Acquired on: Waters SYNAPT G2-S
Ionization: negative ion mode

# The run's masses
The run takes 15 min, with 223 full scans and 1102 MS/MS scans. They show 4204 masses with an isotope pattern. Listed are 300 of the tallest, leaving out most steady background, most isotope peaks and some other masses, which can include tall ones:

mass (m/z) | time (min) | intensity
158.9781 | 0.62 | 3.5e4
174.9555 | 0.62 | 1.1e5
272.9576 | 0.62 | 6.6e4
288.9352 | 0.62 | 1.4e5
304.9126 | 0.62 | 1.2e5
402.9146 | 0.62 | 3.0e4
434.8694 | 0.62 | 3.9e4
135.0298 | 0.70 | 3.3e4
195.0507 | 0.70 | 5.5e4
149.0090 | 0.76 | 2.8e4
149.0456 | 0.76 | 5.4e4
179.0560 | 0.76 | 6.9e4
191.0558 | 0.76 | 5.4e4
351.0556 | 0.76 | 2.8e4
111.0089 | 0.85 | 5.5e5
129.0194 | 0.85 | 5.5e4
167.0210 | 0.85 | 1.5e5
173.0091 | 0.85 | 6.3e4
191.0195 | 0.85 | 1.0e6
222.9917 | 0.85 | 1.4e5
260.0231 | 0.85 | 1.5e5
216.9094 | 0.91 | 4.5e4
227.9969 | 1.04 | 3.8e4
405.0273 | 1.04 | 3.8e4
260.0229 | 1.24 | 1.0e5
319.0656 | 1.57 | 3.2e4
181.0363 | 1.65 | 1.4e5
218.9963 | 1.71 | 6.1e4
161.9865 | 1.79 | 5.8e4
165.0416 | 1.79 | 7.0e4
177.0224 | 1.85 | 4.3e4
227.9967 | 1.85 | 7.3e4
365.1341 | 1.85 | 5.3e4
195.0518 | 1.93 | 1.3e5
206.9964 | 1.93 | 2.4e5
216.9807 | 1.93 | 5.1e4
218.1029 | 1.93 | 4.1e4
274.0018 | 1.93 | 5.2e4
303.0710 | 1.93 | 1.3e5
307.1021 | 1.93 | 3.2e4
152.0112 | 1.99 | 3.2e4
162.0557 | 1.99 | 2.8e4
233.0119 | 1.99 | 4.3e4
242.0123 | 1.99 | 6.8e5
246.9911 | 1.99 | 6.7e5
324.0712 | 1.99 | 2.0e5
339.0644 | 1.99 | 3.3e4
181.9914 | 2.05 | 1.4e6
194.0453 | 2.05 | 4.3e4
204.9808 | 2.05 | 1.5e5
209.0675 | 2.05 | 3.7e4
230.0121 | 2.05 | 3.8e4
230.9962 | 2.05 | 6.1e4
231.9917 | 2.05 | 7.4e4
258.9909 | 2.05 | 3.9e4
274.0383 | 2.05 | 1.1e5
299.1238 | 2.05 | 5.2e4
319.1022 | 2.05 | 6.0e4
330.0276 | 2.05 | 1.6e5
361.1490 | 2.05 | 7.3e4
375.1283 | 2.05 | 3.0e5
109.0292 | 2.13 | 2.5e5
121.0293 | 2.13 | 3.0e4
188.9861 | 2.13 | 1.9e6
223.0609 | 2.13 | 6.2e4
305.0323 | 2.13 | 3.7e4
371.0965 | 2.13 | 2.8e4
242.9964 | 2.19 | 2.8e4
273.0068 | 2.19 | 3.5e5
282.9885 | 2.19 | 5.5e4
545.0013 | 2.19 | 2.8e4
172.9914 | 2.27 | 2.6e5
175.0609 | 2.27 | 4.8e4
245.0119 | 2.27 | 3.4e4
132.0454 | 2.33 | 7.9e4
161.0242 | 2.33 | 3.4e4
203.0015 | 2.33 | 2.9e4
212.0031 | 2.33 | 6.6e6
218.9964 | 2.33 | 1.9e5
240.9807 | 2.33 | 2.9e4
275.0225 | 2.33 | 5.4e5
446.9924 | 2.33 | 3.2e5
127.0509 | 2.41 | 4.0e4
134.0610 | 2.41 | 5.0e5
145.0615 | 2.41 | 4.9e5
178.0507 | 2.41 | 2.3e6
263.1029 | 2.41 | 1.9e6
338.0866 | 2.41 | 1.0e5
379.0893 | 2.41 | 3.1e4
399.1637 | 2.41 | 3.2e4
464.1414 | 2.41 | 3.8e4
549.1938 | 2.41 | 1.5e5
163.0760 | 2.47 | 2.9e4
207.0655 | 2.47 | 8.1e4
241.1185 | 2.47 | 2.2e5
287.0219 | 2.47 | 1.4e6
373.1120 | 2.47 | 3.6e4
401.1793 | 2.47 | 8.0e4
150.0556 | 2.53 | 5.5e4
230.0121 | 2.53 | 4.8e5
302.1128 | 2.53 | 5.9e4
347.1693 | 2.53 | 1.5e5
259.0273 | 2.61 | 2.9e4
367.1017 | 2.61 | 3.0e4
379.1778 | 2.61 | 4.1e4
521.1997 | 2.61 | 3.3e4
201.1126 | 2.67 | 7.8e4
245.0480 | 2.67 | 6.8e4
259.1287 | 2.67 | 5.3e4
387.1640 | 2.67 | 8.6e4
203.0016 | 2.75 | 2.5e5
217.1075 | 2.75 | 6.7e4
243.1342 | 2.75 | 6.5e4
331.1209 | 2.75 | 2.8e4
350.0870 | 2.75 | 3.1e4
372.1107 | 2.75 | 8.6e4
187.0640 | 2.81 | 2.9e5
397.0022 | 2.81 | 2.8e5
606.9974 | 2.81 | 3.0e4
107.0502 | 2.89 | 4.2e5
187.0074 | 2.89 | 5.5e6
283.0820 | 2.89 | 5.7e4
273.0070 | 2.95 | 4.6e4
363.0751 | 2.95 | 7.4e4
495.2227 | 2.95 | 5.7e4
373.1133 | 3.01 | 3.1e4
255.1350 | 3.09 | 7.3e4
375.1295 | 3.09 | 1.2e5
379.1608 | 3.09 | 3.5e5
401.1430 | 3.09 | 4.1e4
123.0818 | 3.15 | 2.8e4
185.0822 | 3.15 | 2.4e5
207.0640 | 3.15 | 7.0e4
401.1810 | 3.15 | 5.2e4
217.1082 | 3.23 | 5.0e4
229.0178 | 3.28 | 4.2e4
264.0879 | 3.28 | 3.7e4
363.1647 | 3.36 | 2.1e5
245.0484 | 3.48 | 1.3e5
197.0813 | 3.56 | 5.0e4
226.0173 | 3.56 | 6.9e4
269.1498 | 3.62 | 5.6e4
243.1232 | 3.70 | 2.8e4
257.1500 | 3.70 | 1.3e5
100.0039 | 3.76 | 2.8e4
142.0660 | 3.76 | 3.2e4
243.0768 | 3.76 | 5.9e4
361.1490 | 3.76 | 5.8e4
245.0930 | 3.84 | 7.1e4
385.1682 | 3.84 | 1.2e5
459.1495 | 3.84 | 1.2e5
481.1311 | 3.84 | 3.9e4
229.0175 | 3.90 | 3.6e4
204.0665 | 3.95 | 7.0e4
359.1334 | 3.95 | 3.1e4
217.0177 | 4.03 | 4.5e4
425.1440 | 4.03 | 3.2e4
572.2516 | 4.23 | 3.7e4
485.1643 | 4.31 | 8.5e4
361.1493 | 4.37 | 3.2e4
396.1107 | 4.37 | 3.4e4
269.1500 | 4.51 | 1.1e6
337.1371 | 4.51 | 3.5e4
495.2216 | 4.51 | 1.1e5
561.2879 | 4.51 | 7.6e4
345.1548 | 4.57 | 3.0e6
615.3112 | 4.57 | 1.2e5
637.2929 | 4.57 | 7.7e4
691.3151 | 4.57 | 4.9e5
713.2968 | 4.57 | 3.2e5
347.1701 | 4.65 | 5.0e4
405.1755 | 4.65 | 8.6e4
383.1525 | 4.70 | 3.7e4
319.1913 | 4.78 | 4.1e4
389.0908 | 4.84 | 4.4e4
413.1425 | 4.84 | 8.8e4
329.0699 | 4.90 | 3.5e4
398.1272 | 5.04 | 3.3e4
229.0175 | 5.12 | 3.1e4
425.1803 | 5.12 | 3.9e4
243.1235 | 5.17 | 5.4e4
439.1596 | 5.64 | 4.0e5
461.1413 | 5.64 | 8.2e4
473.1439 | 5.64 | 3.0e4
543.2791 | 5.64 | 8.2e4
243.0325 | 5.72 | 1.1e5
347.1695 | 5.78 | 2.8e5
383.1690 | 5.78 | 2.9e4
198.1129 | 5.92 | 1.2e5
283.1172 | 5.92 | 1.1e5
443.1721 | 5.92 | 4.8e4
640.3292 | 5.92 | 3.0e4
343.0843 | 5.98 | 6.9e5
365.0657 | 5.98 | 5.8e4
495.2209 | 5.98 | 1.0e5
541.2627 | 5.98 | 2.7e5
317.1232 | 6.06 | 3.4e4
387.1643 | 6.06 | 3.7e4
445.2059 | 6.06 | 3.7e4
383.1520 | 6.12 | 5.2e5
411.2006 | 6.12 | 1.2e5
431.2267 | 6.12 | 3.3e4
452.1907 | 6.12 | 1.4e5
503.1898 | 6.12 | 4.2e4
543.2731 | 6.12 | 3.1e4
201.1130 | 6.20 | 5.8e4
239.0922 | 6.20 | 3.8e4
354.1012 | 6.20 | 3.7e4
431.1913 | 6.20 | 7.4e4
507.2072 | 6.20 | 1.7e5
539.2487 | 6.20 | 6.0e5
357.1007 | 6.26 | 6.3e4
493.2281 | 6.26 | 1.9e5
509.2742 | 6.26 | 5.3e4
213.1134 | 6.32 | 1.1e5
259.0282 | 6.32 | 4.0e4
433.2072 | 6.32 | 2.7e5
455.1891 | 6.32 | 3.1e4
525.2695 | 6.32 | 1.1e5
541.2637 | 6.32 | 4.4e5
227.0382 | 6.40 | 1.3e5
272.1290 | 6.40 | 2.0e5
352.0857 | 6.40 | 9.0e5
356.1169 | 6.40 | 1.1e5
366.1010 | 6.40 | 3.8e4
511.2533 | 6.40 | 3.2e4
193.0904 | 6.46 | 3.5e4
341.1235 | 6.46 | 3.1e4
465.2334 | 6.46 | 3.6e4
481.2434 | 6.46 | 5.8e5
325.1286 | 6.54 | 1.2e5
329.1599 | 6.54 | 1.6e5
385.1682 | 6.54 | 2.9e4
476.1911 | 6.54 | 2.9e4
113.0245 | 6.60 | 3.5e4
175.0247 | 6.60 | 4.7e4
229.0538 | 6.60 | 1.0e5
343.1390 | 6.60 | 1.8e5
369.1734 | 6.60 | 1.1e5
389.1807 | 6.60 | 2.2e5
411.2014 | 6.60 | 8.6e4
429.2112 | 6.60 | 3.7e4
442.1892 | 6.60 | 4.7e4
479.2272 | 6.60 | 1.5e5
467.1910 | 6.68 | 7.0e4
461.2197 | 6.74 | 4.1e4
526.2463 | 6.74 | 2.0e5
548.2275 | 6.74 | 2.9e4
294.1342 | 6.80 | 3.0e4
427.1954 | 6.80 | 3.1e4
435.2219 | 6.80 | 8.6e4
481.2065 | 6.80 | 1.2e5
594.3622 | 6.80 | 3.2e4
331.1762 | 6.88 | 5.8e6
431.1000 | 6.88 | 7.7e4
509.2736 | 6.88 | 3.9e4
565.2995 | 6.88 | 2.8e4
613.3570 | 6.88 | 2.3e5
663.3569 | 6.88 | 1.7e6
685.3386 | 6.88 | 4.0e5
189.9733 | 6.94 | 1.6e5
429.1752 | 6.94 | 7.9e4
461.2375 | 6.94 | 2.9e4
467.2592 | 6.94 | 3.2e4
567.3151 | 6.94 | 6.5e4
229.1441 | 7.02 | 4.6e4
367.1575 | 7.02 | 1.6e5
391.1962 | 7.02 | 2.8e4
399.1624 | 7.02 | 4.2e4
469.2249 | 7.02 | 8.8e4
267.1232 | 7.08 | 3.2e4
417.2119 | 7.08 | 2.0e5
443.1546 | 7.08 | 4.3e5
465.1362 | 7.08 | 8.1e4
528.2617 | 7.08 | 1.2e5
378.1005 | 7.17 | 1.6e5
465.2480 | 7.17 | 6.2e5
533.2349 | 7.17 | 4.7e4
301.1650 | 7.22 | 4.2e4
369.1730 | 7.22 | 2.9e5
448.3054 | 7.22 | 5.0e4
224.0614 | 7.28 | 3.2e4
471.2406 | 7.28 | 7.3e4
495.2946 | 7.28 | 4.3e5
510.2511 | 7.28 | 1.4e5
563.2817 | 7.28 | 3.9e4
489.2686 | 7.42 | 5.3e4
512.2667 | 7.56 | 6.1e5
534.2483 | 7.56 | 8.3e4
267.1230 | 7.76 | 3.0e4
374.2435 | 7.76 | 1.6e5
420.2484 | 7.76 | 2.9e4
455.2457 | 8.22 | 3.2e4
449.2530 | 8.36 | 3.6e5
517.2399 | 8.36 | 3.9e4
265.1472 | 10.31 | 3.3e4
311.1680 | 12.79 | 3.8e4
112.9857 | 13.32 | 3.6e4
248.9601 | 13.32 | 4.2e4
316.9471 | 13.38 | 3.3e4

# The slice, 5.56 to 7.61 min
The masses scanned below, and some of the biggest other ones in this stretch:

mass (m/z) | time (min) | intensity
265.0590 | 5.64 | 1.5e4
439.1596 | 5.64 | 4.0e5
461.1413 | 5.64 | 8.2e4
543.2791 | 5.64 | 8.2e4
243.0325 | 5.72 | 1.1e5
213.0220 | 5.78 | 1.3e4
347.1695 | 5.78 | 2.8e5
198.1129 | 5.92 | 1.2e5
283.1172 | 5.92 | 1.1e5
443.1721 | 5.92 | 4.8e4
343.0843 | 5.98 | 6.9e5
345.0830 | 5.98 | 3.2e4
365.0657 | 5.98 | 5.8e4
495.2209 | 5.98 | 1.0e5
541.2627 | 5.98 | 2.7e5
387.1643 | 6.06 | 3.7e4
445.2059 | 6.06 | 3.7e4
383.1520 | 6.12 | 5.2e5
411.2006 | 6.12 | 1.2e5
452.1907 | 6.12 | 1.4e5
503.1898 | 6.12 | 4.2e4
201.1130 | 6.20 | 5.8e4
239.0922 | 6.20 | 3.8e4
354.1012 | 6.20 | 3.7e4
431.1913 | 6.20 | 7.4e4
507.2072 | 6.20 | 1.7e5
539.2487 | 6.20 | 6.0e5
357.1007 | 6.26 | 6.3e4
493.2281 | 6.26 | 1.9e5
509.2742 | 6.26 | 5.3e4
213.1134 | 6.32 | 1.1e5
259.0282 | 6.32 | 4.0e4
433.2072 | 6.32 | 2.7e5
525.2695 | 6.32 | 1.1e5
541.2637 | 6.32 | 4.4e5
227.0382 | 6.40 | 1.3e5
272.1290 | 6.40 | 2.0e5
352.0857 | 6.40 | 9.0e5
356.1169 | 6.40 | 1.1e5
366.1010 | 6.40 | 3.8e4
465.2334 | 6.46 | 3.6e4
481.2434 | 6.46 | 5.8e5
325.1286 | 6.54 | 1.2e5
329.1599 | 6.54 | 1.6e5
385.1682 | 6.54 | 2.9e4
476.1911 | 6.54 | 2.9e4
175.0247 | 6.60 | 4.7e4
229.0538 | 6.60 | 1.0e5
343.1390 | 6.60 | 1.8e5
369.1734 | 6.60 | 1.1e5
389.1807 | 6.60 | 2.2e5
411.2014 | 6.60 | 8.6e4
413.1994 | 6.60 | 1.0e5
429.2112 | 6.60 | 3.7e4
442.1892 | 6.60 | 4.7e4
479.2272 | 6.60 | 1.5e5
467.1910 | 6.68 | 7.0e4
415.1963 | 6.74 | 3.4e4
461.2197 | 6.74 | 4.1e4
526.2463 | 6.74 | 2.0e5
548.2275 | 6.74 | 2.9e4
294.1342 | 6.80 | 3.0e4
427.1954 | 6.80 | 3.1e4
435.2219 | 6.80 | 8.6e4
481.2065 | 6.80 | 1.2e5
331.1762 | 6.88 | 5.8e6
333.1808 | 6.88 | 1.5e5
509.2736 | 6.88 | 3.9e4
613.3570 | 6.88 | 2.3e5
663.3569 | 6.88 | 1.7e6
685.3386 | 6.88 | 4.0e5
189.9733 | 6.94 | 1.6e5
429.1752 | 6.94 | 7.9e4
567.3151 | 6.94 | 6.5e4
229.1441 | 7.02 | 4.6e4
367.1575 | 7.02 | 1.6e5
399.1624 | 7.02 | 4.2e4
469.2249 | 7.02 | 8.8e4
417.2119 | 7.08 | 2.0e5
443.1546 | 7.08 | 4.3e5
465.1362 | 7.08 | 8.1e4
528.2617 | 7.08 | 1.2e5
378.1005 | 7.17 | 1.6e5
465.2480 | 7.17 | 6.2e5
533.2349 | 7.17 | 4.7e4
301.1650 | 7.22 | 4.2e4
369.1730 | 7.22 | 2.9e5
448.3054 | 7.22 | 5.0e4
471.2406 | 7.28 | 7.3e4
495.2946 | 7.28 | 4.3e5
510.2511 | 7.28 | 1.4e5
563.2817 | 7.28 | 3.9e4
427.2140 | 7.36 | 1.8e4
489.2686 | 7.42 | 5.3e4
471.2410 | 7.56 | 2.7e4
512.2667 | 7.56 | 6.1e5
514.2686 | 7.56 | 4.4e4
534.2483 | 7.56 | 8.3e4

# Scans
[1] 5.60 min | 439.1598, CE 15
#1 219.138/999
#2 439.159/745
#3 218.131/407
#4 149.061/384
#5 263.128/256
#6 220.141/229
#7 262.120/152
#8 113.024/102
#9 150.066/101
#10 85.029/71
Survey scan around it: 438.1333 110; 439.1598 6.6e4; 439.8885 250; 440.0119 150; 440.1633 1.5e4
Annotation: Assigned product ions: 263.128 C15H19O4-, 219.138 C14H19O2-, 149.061 C9H9O2-, 113.024 C5H5O3-. Ion C21H27O10-, likely [M-H]- of C21H28O10; structure open. Confidence 0.97.
Structure candidates for C21H28O10 [M-H]-, most likely first: gamma-CEHC glucuronide, Cc1c(OC2OC(C(=O)O)C(O)C(O)C2O)cc2c(c1C)OC(C)(CCC(=O)O)CC2: 0.44 | none of these: 0.56

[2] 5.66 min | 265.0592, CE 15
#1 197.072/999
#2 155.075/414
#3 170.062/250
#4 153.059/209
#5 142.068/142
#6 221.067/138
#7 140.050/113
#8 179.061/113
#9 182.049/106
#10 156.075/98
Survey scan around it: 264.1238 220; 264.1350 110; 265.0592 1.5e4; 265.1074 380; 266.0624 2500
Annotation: Ion C13H10N2NaO3-, likely [M+Na-2H]- of C13H12N2O3; structure open. This ion alone may not settle the call. Confidence 0.90.

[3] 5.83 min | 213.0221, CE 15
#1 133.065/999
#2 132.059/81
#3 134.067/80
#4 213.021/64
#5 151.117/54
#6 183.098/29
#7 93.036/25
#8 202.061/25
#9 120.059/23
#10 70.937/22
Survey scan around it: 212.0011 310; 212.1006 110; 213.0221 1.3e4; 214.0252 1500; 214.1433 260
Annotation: Ion C9H9O4S-, likely [M-H]- of C9H10O4S; structure open. Confidence 0.97.
Structure candidates for C9H10O4S [M-H]-, most likely first: (4-prop-1-enylphenyl) hydrogen sulfate, CC=Cc1ccc(OS(=O)(=O)O)cc1 (in silico): 0.07 | (3-prop-2-enylphenyl) hydrogen sulfate, C=CCc1cccc(OS(=O)(=O)O)c1: 0.04 | none of these: 0.89

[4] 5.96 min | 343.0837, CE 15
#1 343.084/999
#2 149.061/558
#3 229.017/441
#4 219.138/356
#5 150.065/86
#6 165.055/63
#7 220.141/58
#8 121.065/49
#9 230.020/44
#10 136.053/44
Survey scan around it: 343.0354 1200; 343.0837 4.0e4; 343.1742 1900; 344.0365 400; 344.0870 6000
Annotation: Assigned ions: 229.017 C9H9O5S-, 149.061 C9H9O2-. Tentatively gamma-CEHC sulfate, Cc1c(OS(=O)(=O)O)cc2c(c1C)OC(C)(CCC(=O)O)CC2 (C15H20O7S, [M-H]-). Confidence 0.53.
Structure candidates for C15H20O7S [M-H]-, most likely first: gamma-CEHC sulfate, Cc1c(OS(=O)(=O)O)cc2c(c1C)OC(C)(CCC(=O)O)CC2: 0.53 | none of these: 0.47

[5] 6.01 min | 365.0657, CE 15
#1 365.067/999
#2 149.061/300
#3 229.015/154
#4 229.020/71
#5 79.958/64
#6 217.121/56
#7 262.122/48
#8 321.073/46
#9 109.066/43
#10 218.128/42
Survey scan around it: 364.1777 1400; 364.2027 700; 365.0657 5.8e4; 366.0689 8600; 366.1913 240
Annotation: Comes out with scan 4, and together they fit one molecule, C15H20O7S, as [M-H]- there and [M+Na-2H]- here. So this ion is probably C15H18NaO7S-.

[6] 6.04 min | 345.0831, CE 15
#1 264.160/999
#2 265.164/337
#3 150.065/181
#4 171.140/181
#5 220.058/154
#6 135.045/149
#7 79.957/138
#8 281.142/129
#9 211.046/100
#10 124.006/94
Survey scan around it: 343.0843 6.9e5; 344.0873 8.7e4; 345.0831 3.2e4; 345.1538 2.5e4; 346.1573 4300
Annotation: Best ion formula, uncertain: C15H19O7S-. The selected precursor is its M+2 isotope peak.

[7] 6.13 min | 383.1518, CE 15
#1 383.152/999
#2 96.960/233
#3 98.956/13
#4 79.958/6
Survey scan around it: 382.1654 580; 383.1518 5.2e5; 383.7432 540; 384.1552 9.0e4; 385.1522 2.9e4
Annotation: Ion C19H27O6S-, likely [M-H]- of C19H28O6S; structure open. Confidence 0.96. Likely class: Steroids and steroid derivatives.
Structure candidates for C19H28O6S [M-H]-, most likely first: 3beta-sulfooxy-16alpha-hydroxy-androst-5-en-17-one, CC12CCC3C(CC=C4CC(OS(=O)(=O)O)CCC43C)C1CC(O)C2=O: 0.19 | CC12CCC3C(C(O)C=C4CC(OS(=O)(=O)O)CCC43C)C1CCC2=O: 0.06 | 11-ketoetiocholanolone sulfate, CC12CC(=O)C3C(CCC4CC(OS(=O)(=O)O)CCC43C)C1CCC2=O: 0.05 | 19-hydroxy-17-oxoandrost-5-en-3-yl sulfuric acid, CC12CCC3C(CC=C4CC(OS(=O)(=O)O)CCC43CO)C1CCC2=O: 0.04 | CC12CCC3C(CC=C4CC(O)(OS(=O)(=O)O)CCC43C)C1CCC2=O: 0.04 | none of these: 0.62

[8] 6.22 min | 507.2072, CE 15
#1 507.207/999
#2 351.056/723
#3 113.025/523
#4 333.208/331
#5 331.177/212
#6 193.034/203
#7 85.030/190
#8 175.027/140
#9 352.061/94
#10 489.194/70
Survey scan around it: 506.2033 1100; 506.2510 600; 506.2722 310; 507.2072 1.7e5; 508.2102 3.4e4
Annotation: Fragments: 351.056 C12H15O12-, 333.208 C20H29O4-, 331.177 C16H27O7-, 113.025 C5H5O3-. Ion C22H35O13-, likely [M-H]- of C22H36O13; structure open. Confidence 0.92.

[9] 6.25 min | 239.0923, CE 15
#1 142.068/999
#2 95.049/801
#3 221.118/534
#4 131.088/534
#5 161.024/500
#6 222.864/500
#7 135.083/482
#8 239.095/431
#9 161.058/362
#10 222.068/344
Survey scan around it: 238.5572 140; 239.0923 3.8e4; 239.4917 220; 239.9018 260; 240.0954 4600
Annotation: Not annotated.

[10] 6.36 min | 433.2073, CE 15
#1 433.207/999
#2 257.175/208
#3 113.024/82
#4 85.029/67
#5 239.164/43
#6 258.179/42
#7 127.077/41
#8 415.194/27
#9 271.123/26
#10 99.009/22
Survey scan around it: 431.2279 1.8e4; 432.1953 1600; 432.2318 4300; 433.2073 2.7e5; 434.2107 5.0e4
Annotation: Fragments: 257.175 C14H25O4-, 113.024 C5H5O3-, 85.029 C4H5O2-. Ion C20H33O10-, likely [M-H]- of C20H34O10; structure open. Confidence 0.92.

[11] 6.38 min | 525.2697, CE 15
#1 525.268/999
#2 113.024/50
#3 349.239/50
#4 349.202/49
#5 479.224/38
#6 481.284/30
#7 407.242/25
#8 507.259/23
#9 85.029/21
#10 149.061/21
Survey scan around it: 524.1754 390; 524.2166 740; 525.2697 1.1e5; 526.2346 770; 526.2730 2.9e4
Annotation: Mass differences fit H2O to 507.259, C6H8O6 to 349.239. Fragment formulas: 349.239 C21H33O4-, 113.024 C5H5O3-. Best ion formula, uncertain: C27H41O10-. Confidence 0.80.

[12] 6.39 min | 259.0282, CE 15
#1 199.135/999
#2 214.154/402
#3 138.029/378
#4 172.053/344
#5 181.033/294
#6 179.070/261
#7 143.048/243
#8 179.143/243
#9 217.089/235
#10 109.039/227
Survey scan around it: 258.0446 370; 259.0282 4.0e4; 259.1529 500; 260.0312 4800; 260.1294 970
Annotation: Mass differences fit SO3 to 179.070. Best ion formula, uncertain: C10H11O6S-. A better scan would help confirm this. Some main peaks are unassigned, so the spectrum may be mixed.

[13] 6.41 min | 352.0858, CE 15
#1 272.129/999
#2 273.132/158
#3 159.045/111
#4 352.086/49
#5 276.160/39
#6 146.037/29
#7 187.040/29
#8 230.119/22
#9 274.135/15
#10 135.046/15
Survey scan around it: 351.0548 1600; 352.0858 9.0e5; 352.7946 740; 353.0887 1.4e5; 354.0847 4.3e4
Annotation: Ion C16H18NO6S-, likely [M-H]- of C16H19NO6S; structure open. Confidence 0.95.

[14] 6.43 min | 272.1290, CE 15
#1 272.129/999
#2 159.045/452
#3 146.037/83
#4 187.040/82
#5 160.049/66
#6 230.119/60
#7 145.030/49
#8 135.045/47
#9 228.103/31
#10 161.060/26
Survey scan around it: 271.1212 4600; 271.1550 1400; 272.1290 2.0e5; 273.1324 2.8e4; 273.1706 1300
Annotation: Appears at about the same time as scan 13, which has this ion among its fragments, so it may be a piece broken off in the ion source. Without that clue: Assigned ions: 230.119 C14H16NO2-, 228.103 C14H14NO2-, 187.040 C11H7O3-, 159.045 C10H7O2-, 145.030 C9H5O2-, 135.045 C8H7O2-. Ion formula C16H18NO3-; adduct and structure open. Confidence 1.00.

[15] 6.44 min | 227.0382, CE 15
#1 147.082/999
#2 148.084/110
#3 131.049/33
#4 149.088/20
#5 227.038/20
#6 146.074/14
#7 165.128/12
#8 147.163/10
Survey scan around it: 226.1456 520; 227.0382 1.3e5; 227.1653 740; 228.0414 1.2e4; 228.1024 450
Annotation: Formula only (level 4): C10H12O4S, [M-H]-.

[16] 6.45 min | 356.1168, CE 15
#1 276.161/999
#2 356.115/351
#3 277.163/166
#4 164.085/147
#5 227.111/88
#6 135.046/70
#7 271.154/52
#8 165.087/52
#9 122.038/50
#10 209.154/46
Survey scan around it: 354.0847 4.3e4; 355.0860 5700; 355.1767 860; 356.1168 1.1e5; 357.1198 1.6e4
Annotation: Mass differences fit SO3 to 276.161. Fragment formulas: 276.161 C16H22NO3-, 227.111 C12H19O2S-, 135.046 C8H7O2-. Ion C16H22NO6S-, likely [M-H]- of C16H23NO6S; structure open. Confidence 0.77.
Structure candidates for C16H23NO6S [M-H]-, most likely first: Desmethyltetrahydropiperine sulfate, O=C(CCCCc1ccc(O)c(OS(=O)(=O)O)c1)N1CCCCC1: 0.46 | none of these: 0.54

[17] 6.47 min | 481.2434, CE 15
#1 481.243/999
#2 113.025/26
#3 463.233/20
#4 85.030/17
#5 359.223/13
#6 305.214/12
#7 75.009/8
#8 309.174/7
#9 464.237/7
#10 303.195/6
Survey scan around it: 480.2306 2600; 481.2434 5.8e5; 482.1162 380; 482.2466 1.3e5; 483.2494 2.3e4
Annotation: Fragments: 463.233 C25H35O8-, 113.025 C5H5O3-. Ion C25H37O9-, likely [M-H]- of C25H38O9; structure open. Confidence 0.97.
Structure candidates for C25H38O9 [M-H]-, most likely first: 11-beta-hydroxyandrosterone-3-glucuronide, CC12CC(O)C3C(CCC4CC(OC5OC(C(=O)O)C(O)C(O)C5O)CCC43C)C1CCC2=O: 0.07 | CC12CCC3C(CCC4CC(OC5OC(C(=O)O)C(O)C(O)C5O)CC(O)C43C)C1CCC2=O: 0.04 | none of these: 0.89

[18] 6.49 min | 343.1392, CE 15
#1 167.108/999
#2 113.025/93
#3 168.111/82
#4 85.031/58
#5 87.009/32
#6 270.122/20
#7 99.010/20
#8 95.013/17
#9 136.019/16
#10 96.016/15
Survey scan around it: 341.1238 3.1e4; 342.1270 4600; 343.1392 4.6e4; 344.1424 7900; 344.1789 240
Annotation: Mass differences fit C6H8O6 to 167.108. Ion C16H23O8-, likely [M-H]- of C16H24O8; structure open. A better scan would help confirm this. Confidence 0.93.

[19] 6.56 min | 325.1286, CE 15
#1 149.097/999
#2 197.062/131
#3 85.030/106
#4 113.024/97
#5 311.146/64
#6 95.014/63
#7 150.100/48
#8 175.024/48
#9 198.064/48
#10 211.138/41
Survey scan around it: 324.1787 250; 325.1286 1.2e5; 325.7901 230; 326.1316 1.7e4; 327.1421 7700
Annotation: Mass differences fit C6H8O6 to 149.097. Peaks explained: 197.062 C13H9O2-, 149.097 C10H13O-, 113.024 C5H5O3-, 85.030 C4H5O2-. Best ion formula, uncertain: C16H21O7-. Confidence 0.78.
Structure candidates for C16H22O7 [M-H]-, most likely first: Cc1ccc(C(C)C)c(OC2OC(C(=O)O)C(O)C(O)C2O)c1: 0.13 | 6-(4-butylphenoxy)-3,4,5-trihydroxyoxane-2-carboxylic acid, CCCCc1ccc(OC2OC(C(=O)O)C(O)C(O)C2O)cc1: 0.07 | CC(C)Cc1ccc(OC2OC(C(=O)O)C(O)C(O)C2O)cc1: 0.03 | none of these: 0.77

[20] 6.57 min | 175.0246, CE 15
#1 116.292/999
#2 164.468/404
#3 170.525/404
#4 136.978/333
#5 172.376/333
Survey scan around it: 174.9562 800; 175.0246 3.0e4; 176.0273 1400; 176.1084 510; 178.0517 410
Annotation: Ion formula C6H7O6-; adduct and structure open. A better scan would help confirm this. Some main peaks are unassigned, so the spectrum may be mixed.

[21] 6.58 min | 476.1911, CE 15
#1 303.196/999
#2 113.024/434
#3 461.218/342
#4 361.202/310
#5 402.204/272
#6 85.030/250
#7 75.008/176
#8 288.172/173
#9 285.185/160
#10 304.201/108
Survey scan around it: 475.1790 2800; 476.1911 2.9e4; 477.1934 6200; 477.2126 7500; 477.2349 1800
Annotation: Unknown.

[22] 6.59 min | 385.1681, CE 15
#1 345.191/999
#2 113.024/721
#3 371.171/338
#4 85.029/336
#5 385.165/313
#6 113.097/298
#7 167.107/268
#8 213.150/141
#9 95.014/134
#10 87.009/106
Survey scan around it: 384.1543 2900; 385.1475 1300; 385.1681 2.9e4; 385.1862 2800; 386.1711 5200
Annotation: Ion C19H29O6S-, likely [M-H]- of C19H30O6S; structure open. Confidence 0.90. Likely class: Steroids and steroid derivatives. A better scan would help confirm this.
Structure candidates for C19H30O6S [M-H]-, most likely first: CC12CCC(OS(=O)(=O)O)CC1=CCC1C2CCC2(C)C(O)C(O)CC12: 0.09 | CC12CCC3C(CCC4C(O)C(OS(=O)(=O)O)CCC43C)C1CCC2=O: 0.07 | 11-beta-Hydroxyandrosterone-3-sulfate, CC12CC(O)C3C(CCC4CC(OS(=O)(=O)O)CCC43C)C1CCC2=O: 0.07 | CC12CCC(O)CC1=CC(O)C1C2CCC2(C)C(OS(=O)(=O)O)CCC12: 0.03 | none of these: 0.74

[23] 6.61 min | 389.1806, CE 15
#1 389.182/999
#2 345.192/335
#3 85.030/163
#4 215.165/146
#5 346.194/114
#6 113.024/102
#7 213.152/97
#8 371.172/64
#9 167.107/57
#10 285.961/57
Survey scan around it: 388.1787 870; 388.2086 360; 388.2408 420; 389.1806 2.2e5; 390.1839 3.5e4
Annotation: Mass differences fit H2O to 371.172, CO2 to 345.192. Best ion formula, uncertain: C18H29O9-. This ion alone may not settle the call. Confidence 0.68.

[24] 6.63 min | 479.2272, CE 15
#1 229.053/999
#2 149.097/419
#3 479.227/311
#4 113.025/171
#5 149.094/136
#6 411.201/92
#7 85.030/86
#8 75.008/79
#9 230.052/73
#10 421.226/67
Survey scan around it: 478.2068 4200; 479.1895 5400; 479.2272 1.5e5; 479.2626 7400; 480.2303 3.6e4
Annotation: Best ion formula, uncertain: C25H35O9-. A better scan would help confirm this. Some main peaks are unassigned, so the spectrum may be mixed.

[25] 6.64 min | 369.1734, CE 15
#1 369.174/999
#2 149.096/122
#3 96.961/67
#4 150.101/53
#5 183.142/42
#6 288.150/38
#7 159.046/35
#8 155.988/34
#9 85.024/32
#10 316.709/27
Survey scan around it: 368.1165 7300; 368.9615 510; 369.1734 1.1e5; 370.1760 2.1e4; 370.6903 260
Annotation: Ion formula C19H29O5S-; adduct and structure open. A better scan would help confirm this.

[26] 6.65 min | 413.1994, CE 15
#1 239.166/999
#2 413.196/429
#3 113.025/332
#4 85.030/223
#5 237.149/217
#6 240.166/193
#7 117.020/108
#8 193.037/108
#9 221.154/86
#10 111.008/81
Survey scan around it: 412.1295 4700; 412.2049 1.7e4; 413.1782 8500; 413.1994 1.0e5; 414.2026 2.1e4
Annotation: Best ion formula, uncertain: C21H31O8-. The selected precursor is its M+2 isotope peak. Confidence 0.72.

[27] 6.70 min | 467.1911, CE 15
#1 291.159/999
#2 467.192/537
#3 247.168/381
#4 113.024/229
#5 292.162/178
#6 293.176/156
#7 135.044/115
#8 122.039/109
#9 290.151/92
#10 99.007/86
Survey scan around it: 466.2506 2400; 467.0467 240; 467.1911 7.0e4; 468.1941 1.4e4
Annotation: Peaks explained: 293.176 C17H25O4-, 291.159 C17H23O4-, 135.044 C8H7O2-, 113.024 C5H5O3-. Ion C23H31O10-, likely [M-H]- of C23H32O10; structure open. Confidence 0.91.

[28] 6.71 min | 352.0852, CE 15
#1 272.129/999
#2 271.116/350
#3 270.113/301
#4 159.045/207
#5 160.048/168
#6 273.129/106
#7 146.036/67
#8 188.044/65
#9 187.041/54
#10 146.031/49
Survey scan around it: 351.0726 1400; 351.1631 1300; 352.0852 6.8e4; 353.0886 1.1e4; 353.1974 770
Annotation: Mass differences fit SO3 to 272.129. Ion C16H18NO6S-, likely [M-H]- of C16H19NO6S; structure open. A better scan would help confirm this. Confidence 0.89.

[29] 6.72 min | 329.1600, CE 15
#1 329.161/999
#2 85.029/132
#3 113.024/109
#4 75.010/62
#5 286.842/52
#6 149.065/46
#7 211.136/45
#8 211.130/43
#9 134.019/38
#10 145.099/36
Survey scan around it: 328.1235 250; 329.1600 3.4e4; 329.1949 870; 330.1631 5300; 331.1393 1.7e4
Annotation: Assigned product ions: 211.136 C12H19O3-, 113.024 C5H5O3-, 85.029 C4H5O2-, 75.010 C2H3O3-. Best ion formula, uncertain: C16H25O7-.

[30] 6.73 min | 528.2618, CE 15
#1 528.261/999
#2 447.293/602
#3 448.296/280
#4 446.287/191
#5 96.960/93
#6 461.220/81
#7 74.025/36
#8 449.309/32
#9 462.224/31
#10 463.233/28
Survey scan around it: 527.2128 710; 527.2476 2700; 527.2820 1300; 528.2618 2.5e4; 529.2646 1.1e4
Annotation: Ion formula C26H42NO8S-; adduct and structure open. A better scan would help confirm this.

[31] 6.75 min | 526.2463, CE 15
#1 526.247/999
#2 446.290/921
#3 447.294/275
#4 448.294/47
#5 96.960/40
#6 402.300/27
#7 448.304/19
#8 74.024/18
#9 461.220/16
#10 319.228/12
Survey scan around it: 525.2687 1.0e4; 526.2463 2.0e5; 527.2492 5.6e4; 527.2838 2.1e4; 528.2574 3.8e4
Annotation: Mass differences fit SO3 to 446.290. Fragment formulas: 446.290 C26H40NO5-, 96.960 HO4S-. Best ion formula, uncertain: C26H40NO8S-. Confidence 0.54.

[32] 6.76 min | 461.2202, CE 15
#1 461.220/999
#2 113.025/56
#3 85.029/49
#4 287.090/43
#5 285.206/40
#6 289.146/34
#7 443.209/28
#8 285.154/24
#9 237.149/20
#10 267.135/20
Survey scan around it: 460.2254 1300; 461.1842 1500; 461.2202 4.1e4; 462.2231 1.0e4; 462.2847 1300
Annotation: Mass differences fit H2O to 443.209. Best ion formula, uncertain: C25H33O8-. A better scan would help confirm this.

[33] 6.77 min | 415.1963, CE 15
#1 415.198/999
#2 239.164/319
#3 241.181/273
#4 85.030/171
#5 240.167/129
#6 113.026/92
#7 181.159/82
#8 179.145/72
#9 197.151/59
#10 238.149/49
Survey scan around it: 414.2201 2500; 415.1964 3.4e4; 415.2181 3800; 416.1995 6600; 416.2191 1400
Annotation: Mass differences fit C6H8O6 to 239.164. Peaks explained: 241.181 C14H25O3-, 239.164 C14H23O3-, 85.030 C4H5O2-. Best ion formula, uncertain: C20H31O9-. Confidence 0.59.

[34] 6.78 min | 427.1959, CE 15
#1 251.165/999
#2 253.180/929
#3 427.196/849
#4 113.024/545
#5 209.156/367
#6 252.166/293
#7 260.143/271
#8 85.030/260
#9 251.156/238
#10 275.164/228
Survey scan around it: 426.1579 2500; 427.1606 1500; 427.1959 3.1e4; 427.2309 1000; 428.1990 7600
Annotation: Mass differences fit C6H8O6 to 251.165. Best ion formula, uncertain: C21H31O9-. A better scan would help confirm this. Confidence 0.69.

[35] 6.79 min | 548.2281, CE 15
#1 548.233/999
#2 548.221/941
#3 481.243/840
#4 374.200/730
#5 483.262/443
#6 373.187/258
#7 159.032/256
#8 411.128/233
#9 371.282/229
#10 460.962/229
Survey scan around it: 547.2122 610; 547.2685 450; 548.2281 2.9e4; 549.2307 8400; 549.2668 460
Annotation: Unknown.

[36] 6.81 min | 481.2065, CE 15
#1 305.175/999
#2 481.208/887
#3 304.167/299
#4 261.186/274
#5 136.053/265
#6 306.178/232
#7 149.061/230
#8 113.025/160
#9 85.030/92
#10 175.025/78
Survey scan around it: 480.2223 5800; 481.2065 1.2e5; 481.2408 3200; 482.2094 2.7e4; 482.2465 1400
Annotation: Mass differences fit C6H8O6 to 305.175. Best ion formula, uncertain: C24H33O10-. A better scan would help confirm this. Confidence 0.80.

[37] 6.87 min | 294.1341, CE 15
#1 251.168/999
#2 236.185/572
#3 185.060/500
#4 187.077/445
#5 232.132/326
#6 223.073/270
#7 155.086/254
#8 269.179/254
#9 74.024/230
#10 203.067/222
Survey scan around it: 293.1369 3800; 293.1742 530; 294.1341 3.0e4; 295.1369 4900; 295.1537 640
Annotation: Unknown.

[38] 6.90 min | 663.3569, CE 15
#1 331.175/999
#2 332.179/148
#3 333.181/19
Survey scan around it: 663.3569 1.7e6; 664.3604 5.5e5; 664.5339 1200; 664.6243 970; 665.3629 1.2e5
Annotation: Best ion formula, uncertain: C32H55O14-. This ion alone may not settle the call. Confidence 0.89.

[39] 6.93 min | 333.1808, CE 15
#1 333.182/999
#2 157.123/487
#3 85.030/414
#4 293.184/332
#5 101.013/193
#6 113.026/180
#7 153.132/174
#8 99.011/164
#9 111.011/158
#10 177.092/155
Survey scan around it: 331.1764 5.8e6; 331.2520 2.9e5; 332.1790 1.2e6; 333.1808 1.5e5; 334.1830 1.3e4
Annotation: Not annotated.

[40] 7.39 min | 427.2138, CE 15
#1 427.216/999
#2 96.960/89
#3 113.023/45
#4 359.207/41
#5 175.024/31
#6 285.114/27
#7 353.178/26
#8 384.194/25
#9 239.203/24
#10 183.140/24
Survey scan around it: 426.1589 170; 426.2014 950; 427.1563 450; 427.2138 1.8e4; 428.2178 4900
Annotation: No annotation.

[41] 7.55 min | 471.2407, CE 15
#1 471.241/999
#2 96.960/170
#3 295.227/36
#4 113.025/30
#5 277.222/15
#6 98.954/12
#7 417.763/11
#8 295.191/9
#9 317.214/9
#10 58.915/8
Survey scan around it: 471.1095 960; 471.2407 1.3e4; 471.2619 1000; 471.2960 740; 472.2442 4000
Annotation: Fragments: 295.227 C18H31O3-, 113.025 C5H5O3-, 96.960 HO4S-. Ion C24H39O7S-, likely [M-H]- of C24H40O7S; structure open. Confidence 0.81. Likely class: Steroids and steroid derivatives.
Structure candidates for C24H40O7S [M-H]-, most likely first: CC(CCC(=O)O)C1CCC2C3CCC4CC(OS(=O)(=O)O)CCC4(C)C3CC(O)C12C: 0.14 | none of these: 0.86

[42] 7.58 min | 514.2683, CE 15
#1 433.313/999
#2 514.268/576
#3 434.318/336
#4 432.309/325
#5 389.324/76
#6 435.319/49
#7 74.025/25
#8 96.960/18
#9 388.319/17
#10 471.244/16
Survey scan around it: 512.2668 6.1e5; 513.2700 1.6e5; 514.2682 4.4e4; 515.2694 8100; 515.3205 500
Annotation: Best ion formula, uncertain: C26H42NO7S-. The selected precursor is its M+2 isotope peak.

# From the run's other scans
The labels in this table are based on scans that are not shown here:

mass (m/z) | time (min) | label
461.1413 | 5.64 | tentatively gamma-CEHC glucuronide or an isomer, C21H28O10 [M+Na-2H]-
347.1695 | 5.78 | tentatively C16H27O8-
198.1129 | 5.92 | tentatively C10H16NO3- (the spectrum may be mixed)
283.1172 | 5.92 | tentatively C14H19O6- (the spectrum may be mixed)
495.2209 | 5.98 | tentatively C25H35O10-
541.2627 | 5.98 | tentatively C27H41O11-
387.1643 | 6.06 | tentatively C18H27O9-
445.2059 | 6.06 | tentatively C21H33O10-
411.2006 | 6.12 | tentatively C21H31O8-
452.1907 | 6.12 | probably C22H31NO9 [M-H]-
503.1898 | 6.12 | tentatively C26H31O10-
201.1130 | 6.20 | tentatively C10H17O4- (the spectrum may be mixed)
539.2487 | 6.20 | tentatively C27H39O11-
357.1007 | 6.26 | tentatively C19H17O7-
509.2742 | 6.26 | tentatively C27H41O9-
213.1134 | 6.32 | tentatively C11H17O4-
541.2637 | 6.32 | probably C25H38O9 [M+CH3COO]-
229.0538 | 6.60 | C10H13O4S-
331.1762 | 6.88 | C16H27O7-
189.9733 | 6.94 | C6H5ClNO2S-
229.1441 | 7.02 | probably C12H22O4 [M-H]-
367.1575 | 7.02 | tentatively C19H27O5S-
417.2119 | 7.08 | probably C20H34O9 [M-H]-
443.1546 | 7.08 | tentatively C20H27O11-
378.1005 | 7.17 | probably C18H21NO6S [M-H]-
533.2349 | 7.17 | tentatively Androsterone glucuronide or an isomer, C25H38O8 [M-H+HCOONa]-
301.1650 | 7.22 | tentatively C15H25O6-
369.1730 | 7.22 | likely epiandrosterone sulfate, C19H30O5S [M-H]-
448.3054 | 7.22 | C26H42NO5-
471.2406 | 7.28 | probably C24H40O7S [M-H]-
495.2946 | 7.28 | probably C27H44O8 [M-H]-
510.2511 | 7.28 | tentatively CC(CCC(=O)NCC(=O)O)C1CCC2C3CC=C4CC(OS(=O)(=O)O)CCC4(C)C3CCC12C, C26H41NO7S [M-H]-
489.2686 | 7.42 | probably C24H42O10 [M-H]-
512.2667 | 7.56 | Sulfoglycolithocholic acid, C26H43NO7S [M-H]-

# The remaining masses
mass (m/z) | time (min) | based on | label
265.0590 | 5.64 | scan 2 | probably C13H12N2O3 [M+Na-2H]-
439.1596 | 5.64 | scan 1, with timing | probably [M-H]- of the molecule that gives 461.1413 (tentatively gamma-CEHC glucuronide or an isomer)
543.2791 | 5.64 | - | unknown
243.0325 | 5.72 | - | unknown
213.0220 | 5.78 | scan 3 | probably C9H10O4S [M-H]-
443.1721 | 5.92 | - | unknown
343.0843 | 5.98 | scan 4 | tentatively gamma-CEHC sulfate, C15H20O7S [M-H]-
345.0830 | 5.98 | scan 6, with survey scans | probably an isotope peak of 343.0843
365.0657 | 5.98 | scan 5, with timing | probably [M+Na-2H]- of the molecule that gives 343.0843 (tentatively gamma-CEHC sulfate)
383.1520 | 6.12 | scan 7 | probably C19H28O6S [M-H]-
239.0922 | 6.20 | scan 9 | unknown
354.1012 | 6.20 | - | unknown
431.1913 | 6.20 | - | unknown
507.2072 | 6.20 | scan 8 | probably C22H36O13 [M-H]-
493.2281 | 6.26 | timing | probably [M+CH3COO]- of the molecule that gives 433.2072 (C20H34O10)
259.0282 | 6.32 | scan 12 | tentatively C10H11O6S- (the spectrum may be mixed)
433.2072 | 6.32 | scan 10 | probably C20H34O10 [M-H]-
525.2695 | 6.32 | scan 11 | tentatively C27H41O10-
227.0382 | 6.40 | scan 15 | probably C10H12O4S [M-H]-
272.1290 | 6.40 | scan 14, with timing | C16H18NO3-, probably an in-source fragment of the molecule that gives 352.0857 (C16H19NO6S)
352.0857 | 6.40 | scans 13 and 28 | probably C16H19NO6S [M-H]-
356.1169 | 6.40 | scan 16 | probably C16H23NO6S [M-H]-
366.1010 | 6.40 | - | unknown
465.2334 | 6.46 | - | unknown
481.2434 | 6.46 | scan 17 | probably C25H38O9 [M-H]-
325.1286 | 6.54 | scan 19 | tentatively C16H21O7-
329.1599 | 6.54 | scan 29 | tentatively C16H25O7-
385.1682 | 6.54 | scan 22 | probably C19H30O6S [M-H]-
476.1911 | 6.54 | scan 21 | unknown
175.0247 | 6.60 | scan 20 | probably C6H7O6- (the spectrum may be mixed)
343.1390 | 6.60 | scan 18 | probably C16H24O8 [M-H]-
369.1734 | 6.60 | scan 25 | probably C19H29O5S-
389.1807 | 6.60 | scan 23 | tentatively C18H29O9-
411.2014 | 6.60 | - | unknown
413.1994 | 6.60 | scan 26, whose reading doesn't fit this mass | unknown
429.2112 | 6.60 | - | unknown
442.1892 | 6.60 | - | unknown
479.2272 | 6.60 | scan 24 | tentatively C25H35O9- (the spectrum may be mixed)
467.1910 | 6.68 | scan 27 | probably C23H32O10 [M-H]-
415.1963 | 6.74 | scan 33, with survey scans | probably an isotope peak of 413.1994, and not the ion that its scan alone suggests
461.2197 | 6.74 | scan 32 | tentatively C25H33O8-
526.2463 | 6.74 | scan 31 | tentatively C26H40NO8S-
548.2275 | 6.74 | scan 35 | unknown
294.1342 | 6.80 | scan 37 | unknown
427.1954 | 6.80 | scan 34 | tentatively C21H31O9-
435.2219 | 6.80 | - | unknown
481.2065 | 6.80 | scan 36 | tentatively C24H33O10-
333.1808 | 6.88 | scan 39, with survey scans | probably an isotope peak of 331.1762
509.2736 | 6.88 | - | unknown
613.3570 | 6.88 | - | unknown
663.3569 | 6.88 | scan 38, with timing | probably [2M-H]- of the molecule that gives 331.1762 (C16H28O7)
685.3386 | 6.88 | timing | probably [2M+Na-2H]- of the molecule that gives 331.1762 (C16H28O7)
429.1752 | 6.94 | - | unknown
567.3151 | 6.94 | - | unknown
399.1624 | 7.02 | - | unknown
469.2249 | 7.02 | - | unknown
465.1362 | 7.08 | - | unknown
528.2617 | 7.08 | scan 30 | probably C26H42NO8S-
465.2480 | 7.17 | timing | probably [M-H]- of the molecule that gives 533.2349 (tentatively Androsterone glucuronide or an isomer)
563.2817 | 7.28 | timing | probably [M-H+HCOONa]- of the molecule that gives 495.2946 (C27H44O8)
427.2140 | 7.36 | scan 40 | unknown
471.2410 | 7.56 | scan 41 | probably C24H40O7S [M-H]-
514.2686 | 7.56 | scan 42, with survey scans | probably an isotope peak of 512.2667
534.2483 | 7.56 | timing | probably [M+Na-2H]- of the molecule that gives 512.2667 (Sulfoglycolithocholic acid)

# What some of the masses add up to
- At 5.64 min, 2 masses probably come from one molecule, tentatively gamma-CEHC glucuronide or an isomer (C21H28O10): 461.1413 [M+Na-2H]- and 439.1596 [M-H]-.
- At 5.98 min, 2 masses probably come from one molecule, tentatively gamma-CEHC sulfate (C15H20O7S): 343.0843 [M-H]- and 365.0657 [M+Na-2H]-.
- At 6.32 min, 2 masses probably come from one molecule, C20H34O10: 433.2072 [M-H]- and 493.2281 [M+CH3COO]-.
- At 6.40 min, 2 masses probably come from one molecule, C16H19NO6S: 352.0857 [M-H]- and 272.1290 fragment.
- At 6.88 min, 3 masses probably come from one molecule, C16H28O7: 331.1762 [M-H]-, 663.3569 [2M-H]- and 685.3386 [2M+Na-2H]-.
- At 7.17 min, 2 masses probably come from one molecule, tentatively Androsterone glucuronide or an isomer (C25H38O8): 533.2349 [M-H+HCOONa]- and 465.2480 [M-H]-.
- At 7.28 min, 2 masses probably come from one molecule, C27H44O8: 495.2946 [M-H]- and 563.2817 [M-H+HCOONa]-.
- At 7.56 min, 2 masses probably come from one molecule, Sulfoglycolithocholic acid (C26H43NO7S): 512.2667 [M-H]- and 534.2483 [M+Na-2H]-.